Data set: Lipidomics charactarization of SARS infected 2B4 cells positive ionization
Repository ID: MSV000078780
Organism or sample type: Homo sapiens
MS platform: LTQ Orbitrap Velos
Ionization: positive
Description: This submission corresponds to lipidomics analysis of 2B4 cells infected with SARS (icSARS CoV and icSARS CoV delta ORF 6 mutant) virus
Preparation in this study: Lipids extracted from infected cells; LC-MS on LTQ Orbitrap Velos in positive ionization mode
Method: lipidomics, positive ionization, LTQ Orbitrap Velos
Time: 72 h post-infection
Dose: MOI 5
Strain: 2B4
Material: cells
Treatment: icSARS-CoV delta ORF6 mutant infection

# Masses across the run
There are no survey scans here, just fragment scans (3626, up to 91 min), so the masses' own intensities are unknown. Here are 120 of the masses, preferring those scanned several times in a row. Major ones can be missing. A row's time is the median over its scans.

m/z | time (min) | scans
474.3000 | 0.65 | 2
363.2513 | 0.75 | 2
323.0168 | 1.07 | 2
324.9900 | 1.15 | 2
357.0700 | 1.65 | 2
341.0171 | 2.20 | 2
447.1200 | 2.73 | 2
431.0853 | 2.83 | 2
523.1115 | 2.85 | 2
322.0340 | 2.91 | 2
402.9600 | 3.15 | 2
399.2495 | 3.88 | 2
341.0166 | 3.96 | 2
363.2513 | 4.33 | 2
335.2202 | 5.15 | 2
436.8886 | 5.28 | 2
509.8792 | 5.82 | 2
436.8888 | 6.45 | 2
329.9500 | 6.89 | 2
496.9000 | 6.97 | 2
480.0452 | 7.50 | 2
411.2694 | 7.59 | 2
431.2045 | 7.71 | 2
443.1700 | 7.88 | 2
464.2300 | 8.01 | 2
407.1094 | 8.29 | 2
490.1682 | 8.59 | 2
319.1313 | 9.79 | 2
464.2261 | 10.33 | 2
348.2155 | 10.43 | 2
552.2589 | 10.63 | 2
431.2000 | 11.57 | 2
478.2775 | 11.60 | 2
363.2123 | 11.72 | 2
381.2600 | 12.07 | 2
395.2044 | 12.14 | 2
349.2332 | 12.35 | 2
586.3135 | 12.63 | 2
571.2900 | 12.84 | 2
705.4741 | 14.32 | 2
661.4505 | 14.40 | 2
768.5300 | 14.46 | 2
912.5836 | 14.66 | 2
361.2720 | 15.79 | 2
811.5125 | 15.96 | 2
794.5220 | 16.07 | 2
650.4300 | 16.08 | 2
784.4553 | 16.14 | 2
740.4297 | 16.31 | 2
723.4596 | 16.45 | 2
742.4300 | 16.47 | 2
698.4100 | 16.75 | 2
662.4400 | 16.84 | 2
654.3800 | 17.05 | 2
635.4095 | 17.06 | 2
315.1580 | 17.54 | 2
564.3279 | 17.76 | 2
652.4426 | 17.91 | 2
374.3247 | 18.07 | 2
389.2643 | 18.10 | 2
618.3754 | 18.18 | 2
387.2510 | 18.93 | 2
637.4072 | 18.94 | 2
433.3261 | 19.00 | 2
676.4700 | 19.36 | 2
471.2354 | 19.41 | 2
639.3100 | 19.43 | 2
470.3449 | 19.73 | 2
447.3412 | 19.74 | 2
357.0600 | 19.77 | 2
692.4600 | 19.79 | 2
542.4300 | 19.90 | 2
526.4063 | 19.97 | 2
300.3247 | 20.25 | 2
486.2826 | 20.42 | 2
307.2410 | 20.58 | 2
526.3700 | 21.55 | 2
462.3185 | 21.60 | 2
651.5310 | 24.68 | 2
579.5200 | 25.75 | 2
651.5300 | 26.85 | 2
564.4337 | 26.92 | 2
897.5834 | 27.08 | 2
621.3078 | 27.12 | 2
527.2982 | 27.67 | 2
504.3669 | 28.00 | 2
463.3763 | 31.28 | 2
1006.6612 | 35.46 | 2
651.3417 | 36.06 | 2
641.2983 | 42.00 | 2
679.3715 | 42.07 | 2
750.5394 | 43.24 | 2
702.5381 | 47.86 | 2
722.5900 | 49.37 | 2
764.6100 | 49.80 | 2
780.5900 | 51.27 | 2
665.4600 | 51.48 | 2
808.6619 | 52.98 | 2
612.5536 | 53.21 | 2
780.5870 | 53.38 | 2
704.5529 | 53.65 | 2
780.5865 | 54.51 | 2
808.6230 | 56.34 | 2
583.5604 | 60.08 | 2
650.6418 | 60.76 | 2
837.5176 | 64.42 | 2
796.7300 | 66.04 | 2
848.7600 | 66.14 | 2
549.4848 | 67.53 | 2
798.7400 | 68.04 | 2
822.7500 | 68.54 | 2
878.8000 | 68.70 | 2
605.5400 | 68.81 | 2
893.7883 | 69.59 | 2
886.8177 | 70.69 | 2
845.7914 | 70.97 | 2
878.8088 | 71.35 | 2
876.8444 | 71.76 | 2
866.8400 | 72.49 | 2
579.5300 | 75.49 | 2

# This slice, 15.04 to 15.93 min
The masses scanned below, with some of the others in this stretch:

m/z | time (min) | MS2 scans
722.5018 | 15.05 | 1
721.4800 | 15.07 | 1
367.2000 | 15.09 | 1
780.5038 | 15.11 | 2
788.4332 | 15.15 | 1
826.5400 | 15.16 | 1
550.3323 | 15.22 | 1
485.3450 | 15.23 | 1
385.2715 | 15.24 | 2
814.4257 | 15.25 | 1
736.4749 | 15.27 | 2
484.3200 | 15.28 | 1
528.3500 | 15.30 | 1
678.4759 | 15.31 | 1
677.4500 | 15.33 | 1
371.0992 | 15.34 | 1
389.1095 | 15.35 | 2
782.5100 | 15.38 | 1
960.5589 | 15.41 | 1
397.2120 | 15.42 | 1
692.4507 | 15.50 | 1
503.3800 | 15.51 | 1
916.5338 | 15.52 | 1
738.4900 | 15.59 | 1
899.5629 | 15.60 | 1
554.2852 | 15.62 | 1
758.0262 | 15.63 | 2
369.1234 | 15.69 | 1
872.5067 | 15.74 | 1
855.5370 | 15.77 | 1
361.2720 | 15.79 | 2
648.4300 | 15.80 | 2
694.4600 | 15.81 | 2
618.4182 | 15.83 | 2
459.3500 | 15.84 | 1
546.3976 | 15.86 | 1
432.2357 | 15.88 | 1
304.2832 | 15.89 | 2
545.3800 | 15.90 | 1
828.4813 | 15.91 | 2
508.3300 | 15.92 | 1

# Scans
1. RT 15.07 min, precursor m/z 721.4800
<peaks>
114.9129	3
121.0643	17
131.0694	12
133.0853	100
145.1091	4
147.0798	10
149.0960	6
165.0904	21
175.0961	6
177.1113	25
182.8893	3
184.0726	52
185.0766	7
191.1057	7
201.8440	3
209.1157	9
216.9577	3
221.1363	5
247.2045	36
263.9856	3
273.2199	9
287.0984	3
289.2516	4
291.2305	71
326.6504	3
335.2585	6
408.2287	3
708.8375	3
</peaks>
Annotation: By mass alone: 149.0960 C10H13O+, 133.0853 C6H13O3+, 131.0694 C6H11O3+, 121.0643 C8H9O+. No confident formula. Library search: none.

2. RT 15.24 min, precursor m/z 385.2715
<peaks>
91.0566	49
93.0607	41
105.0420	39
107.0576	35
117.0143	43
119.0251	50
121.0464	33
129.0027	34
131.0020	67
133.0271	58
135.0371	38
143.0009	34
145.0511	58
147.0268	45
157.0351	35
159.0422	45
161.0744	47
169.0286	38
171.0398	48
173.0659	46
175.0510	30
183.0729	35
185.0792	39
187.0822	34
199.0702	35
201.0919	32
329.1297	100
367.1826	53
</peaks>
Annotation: Ion formula probably C25H37O3+. Some main peaks are unassigned, so the spectrum may be mixed.

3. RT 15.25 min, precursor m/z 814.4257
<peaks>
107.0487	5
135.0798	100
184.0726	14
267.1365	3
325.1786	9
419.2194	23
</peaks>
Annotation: [M+NH4]+ of C51H56O8, probably CC(C)(c1ccc(O)cc1)c1ccc(OCC(O)COc2ccc(C(C)(C)c3ccc(OCC(O)COc4ccc(C(C)(C)c5ccc(O)cc5)cc4)cc3)cc2)cc1. Likely class: Benzene and substituted derivatives.
Peak assignments: 419.2194 = C27H31O4+ | 325.1786 = C21H25O3+ | 135.0798 = C9H11O+ (*C(C)(C)c1ccc(O)cc1) | 107.0487 = C7H7O+
Chance of each structure for C51H56O8 [M+NH4]+: CC(C)(c1ccc(O)cc1)c1ccc(OCC(O)COc2ccc(C(C)(C)c3ccc(OCC(O)COc4ccc(C(C)(C)c5ccc(O)cc5)cc4)cc3)cc2)cc1 72% | none of these 28%

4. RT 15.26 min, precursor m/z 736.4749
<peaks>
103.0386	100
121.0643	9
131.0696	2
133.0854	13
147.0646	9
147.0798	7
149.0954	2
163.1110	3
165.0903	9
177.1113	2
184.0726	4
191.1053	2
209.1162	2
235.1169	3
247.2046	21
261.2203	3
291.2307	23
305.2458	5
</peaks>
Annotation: Tentative formulas, best first: C44H66NO8+ 0.59. The first would be C44H65NO8 as [M+H]+. If C44H66NO8+: assigned product ions: 305.2458 C20H33O2+, 291.2307 C19H31O2+, 247.2046 C17H27O+, 165.0903 C10H13O2+, 147.0798 C10H11O+, 147.0646 C6H11O4+, 121.0643 C8H9O+, 103.0386 C4H7O3+. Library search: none.

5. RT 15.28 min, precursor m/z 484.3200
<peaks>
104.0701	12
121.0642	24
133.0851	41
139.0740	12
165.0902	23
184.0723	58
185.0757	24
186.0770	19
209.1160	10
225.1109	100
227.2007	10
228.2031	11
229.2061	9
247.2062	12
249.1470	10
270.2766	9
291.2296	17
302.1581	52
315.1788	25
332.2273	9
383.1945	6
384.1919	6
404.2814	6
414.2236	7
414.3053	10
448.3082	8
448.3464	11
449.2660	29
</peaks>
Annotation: By mass alone: 133.0851 C6H13O3+, 121.0642 C8H9O+, 104.0701 C4H10NO2+. No confident formula. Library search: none.

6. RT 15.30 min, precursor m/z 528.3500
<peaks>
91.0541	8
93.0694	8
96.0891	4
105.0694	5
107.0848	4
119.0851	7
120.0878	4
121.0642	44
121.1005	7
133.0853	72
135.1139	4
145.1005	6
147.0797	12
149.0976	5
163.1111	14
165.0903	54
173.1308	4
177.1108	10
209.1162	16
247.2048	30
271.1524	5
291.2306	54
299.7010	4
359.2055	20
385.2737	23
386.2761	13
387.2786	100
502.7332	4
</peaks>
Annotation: By mass alone: 163.1111 C11H15O+, 145.1005 C11H13+, 133.0853 C6H13O3+, 121.1005 C9H13+, 121.0642 C8H9O+, 119.0851 C9H11+, 93.0694 C7H9+, 91.0541 C7H7+. No confident formula. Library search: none.

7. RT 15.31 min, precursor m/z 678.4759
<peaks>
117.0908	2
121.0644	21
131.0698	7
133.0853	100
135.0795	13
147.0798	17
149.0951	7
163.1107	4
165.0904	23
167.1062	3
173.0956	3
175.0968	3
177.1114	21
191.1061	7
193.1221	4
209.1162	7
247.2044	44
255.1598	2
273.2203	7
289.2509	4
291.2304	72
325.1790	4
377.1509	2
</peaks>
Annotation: Tentatively CCCCCCCCCc1ccc(OCCOCCOCCOCCOCCOCCOCCOCCOCCOCCO)cc1 or a related isomer (C35H64O11, [M+NH4]+). Likely class: Phenol ethers.
Peak assignments: 291.2304 = C19H31O2+ | 273.2203 = C19H29O+ | 247.2044 = C17H27O+ | 209.1162 = C12H17O3+ | 193.1221 = C12H17O2+ | 191.1061 = C12H15O2+ | 177.1114 = C8H17O4+ | 165.0904 = C10H13O2+ | 163.1107 = C11H15O+ | 149.0951 = C10H13O+ | 147.0798 = C10H11O+ | 135.0795 = C9H11O+ | 133.0853 = C6H13O3+ | 131.0698 = C6H11O3+ | 121.0644 = C8H9O+
Chance of each structure for C35H64O11 [M+NH4]+: CCCCCCCCCc1ccc(OCCOCCOCCOCCOCCOCCOCCOCCOCCOCCO)cc1 34% | CC(C)CC(C)CC(C)c1ccc(OCCOCCOCCOCCOCCOCCOCCOCCOCCOCCO)cc1 6% | CCC(C)CCC(CC)c1ccc(OCCOCCOCCOCCOCCOCCOCCOCCOCCOCCO)cc1 6% | CCCCCCC(C)(C)c1ccc(OCCOCCOCCOCCOCCOCCOCCOCCOCCOCCO)cc1 4% | CC(C)CCCCCCc1ccc(OCCOCCOCCOCCOCCOCCOCCOCCOCCOCCO)cc1 3% | none of these 47%

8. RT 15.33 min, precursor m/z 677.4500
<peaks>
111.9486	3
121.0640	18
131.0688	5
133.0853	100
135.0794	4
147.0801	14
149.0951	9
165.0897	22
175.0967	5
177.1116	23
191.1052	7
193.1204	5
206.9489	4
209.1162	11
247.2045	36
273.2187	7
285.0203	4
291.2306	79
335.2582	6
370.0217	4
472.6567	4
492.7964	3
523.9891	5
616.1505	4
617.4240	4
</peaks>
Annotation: By mass alone: 133.0853 C6H13O3+, 121.0640 C8H9O+. No confident formula. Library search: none.

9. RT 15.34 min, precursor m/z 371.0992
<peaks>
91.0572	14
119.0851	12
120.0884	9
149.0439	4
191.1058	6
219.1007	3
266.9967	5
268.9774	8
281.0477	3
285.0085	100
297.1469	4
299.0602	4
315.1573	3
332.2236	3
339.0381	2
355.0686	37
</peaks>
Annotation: Likely siloxane background ion. This scan alone may not settle the call.

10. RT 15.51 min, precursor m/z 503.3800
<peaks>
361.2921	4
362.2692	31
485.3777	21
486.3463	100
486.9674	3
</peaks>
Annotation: Ion formula probably C30H51N2O4+. This scan alone may not settle the call.

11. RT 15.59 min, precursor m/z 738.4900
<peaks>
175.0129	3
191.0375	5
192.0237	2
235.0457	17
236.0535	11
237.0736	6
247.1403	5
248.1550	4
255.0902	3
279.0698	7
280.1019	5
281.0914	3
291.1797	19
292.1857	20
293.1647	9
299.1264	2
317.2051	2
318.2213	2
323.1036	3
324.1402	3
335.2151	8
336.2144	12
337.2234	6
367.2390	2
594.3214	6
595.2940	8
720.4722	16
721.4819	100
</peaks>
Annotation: Ion formula probably C44H68NO8+. Some main peaks are unassigned, so the spectrum may be mixed.

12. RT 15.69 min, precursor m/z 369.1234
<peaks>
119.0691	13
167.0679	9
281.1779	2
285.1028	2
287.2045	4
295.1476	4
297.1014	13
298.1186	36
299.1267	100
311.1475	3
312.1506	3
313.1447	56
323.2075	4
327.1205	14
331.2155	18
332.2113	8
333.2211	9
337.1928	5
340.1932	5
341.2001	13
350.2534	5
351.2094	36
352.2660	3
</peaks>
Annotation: The ion is C21H22O4P+. This scan alone may not settle the call.

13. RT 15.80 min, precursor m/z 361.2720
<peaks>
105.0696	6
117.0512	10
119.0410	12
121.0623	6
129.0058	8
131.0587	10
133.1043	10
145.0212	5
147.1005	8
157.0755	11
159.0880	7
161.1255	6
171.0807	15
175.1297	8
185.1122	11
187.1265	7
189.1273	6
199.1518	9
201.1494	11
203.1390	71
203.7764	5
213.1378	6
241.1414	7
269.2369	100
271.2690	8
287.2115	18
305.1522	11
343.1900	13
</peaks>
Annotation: Ion formula probably C23H37O3+. Some main peaks are unassigned, so the spectrum may be mixed.

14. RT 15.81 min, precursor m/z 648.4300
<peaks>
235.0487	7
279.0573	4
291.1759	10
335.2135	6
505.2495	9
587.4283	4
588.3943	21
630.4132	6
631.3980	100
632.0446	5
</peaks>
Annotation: The ion is C33H62NO11+. This scan alone may not settle the call.

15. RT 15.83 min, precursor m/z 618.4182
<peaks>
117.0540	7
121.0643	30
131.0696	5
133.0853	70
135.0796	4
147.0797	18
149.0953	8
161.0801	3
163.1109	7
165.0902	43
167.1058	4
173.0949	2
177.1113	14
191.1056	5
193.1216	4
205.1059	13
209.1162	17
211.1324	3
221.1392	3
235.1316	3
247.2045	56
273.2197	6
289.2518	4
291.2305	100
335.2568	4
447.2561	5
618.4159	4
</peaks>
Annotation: Ion C32H60NO10+, likely [M+NH4]+ of C32H56O10; structure open. Likely class: Benzene and substituted derivatives.
Peak assignments: 618.4159 = C32H60NO10+ (precursor) | 447.2561 = C22H39O9+ | 335.2568 = C21H35O3+ | 291.2305 = C19H31O2+ | 289.2518 = C20H33O+ | 273.2197 = C19H29O+ | 247.2045 = C17H27O+ | 209.1162 = C12H17O3+ | 205.1059 = C9H17O5+ | 191.1056 = C12H15O2+ | 177.1113 = C8H17O4+ | 167.1058 = C10H15O2+ | 165.0902 = C10H13O2+ | 163.1109 = C11H15O+ | 149.0953 = C10H13O+ | 147.0797 = C10H11O+ | 133.0853 = C6H13O3+ | 131.0696 = C6H11O3+ | 121.0643 = C8H9O+ | 117.0540 = C5H9O3+
Chance of each structure for C32H56O10 [M+NH4]+: CCCCCCCCCc1ccc(OCCOCCOCCOCCOCCOCCOCCOCCC(=O)O)cc1 48% | CCCCCCCCCc1ccc(OCCOCCOCCOCCOCCOCCOCCOCC(=O)OC)cc1 6% | none of these 46%

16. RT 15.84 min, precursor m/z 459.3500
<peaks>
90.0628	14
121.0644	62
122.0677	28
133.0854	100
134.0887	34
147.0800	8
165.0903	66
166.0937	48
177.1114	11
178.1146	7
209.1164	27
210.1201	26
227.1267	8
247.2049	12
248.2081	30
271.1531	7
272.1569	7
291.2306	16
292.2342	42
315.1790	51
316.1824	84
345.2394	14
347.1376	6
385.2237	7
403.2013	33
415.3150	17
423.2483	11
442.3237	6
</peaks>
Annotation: By mass alone: 133.0854 C6H13O3+, 121.0644 C8H9O+. No confident formula. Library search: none.

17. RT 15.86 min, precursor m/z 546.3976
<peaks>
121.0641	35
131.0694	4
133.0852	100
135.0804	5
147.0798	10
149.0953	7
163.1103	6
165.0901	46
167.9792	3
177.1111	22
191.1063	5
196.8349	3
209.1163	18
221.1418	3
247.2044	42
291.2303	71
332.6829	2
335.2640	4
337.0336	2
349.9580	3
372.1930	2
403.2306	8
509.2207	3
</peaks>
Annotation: Tentatively CCCCCCCCCc1ccc(OCCOCCOCCOCCOCCOCCOCCO)cc1 or a related isomer (C29H52O8, [M+NH4]+).
Peak assignments: 403.2306 = C20H35O8+ | 291.2303 = C19H31O2+ | 247.2044 = C17H27O+ | 209.1163 = C12H17O3+ | 191.1063 = C12H15O2+ | 165.0901 = C10H13O2+ | 163.1103 = C11H15O+ | 149.0953 = C10H13O+ | 147.0798 = C10H11O+ | 135.0804 = C9H11O+ | 121.0641 = C8H9O+
Chance of each structure for C29H52O8 [M+NH4]+: CCCCCCCCCc1ccc(OCCOCCOCCOCCOCCOCCOCCO)cc1 17% | CCCCCCC(C)(C)c1ccc(OCCOCCOCCOCCOCCOCCOCCO)cc1 17% | none of these 66%

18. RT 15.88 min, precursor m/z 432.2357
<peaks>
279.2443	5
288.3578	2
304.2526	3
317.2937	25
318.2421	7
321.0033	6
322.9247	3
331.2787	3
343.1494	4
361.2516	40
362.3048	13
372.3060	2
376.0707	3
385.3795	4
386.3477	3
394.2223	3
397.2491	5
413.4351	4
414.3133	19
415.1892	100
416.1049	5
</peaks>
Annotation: Ion formula probably C24H34NO6+. This scan alone may not settle the call. Some main peaks are unassigned, so the spectrum may be mixed.

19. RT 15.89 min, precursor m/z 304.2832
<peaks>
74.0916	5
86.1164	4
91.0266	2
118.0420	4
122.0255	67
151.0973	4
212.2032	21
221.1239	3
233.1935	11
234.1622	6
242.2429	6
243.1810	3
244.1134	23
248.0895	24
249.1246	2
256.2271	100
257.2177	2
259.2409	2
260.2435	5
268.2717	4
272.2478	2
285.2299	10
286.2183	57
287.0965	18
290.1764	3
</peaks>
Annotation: Ion formula probably C17H38NO3+.

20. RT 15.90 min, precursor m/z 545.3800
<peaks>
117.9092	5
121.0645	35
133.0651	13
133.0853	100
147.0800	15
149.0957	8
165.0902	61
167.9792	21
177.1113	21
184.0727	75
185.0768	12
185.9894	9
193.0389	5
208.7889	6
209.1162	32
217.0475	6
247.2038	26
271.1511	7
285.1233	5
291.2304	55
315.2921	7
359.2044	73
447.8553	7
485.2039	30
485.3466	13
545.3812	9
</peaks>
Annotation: By mass alone: 149.0957 C10H13O+, 133.0853 C6H13O3+, 121.0645 C8H9O+. No confident formula. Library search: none.

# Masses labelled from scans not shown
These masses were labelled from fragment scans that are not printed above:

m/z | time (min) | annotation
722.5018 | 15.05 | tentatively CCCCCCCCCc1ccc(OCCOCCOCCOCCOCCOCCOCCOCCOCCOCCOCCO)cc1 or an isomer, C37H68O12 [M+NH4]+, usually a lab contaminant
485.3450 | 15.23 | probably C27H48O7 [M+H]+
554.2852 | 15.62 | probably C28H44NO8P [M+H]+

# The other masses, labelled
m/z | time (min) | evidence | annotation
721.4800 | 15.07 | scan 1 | unlabelled
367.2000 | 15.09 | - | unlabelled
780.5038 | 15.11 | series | likely a PEG-type polymer or detergent, in a series 44.026 Da apart in neutral mass
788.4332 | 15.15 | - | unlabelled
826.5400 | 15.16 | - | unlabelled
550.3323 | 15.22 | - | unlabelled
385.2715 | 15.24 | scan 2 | tentatively C25H37O3+ (the spectrum may be mixed)
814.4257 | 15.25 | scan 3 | likely CC(C)(c1ccc(O)cc1)c1ccc(OCC(O)COc2ccc(C(C)(C)c3ccc(OCC(O)COc4ccc(C(C)(C)c5ccc(O)cc5)cc4)cc3)cc2)cc1, C51H56O8 [M+NH4]+, usually a lab contaminant
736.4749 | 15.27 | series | likely a PEG-type polymer or detergent, in a series 44.026 Da apart in neutral mass
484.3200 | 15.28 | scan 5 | unlabelled
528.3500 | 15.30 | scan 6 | unlabelled
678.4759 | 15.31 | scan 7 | tentatively CCCCCCCCCc1ccc(OCCOCCOCCOCCOCCOCCOCCOCCOCCOCCO)cc1 or an isomer, C35H64O11 [M+NH4]+, usually a lab contaminant
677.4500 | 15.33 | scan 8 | unlabelled
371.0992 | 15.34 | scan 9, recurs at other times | probably a siloxane background ion (perhaps background, or a peak's tail)
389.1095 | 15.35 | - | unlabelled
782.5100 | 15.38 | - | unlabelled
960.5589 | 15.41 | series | likely a PEG-type polymer or detergent, in a series 44.026 Da apart in neutral mass
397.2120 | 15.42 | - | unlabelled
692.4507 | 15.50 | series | likely a PEG-type polymer or detergent, in a series 44.026 Da apart in neutral mass
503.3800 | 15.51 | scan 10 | tentatively C30H51N2O4+
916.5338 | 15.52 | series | likely a PEG-type polymer or detergent, in a series 44.026 Da apart in neutral mass
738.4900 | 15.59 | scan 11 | tentatively C44H68NO8+ (the spectrum may be mixed)
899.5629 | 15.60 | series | likely a PEG-type polymer or detergent, in a series 44.026 Da apart in neutral mass
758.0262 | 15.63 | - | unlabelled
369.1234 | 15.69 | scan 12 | probably C21H22O4P+
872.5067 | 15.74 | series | likely a PEG-type polymer or detergent, in a series 44.026 Da apart in neutral mass
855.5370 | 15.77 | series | likely a PEG-type polymer or detergent, in a series 44.026 Da apart in neutral mass
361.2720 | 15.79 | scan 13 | tentatively C23H37O3+ (the spectrum may be mixed)
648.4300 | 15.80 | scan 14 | probably C33H62NO11+
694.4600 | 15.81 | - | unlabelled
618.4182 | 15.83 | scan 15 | probably C32H56O10 [M+NH4]+
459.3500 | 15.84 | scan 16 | unlabelled
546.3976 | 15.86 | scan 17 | tentatively CCCCCCCCCc1ccc(OCCOCCOCCOCCOCCOCCOCCO)cc1 or an isomer, C29H52O8 [M+NH4]+, usually a lab contaminant
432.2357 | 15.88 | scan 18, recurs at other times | tentatively C24H34NO6+ (the spectrum may be mixed) (perhaps background, or a peak's tail)
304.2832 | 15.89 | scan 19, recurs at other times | tentatively C17H38NO3+ (perhaps background, or a peak's tail)
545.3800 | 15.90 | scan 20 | unlabelled
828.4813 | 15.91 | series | likely a PEG-type polymer or detergent, in a series 44.026 Da apart in neutral mass
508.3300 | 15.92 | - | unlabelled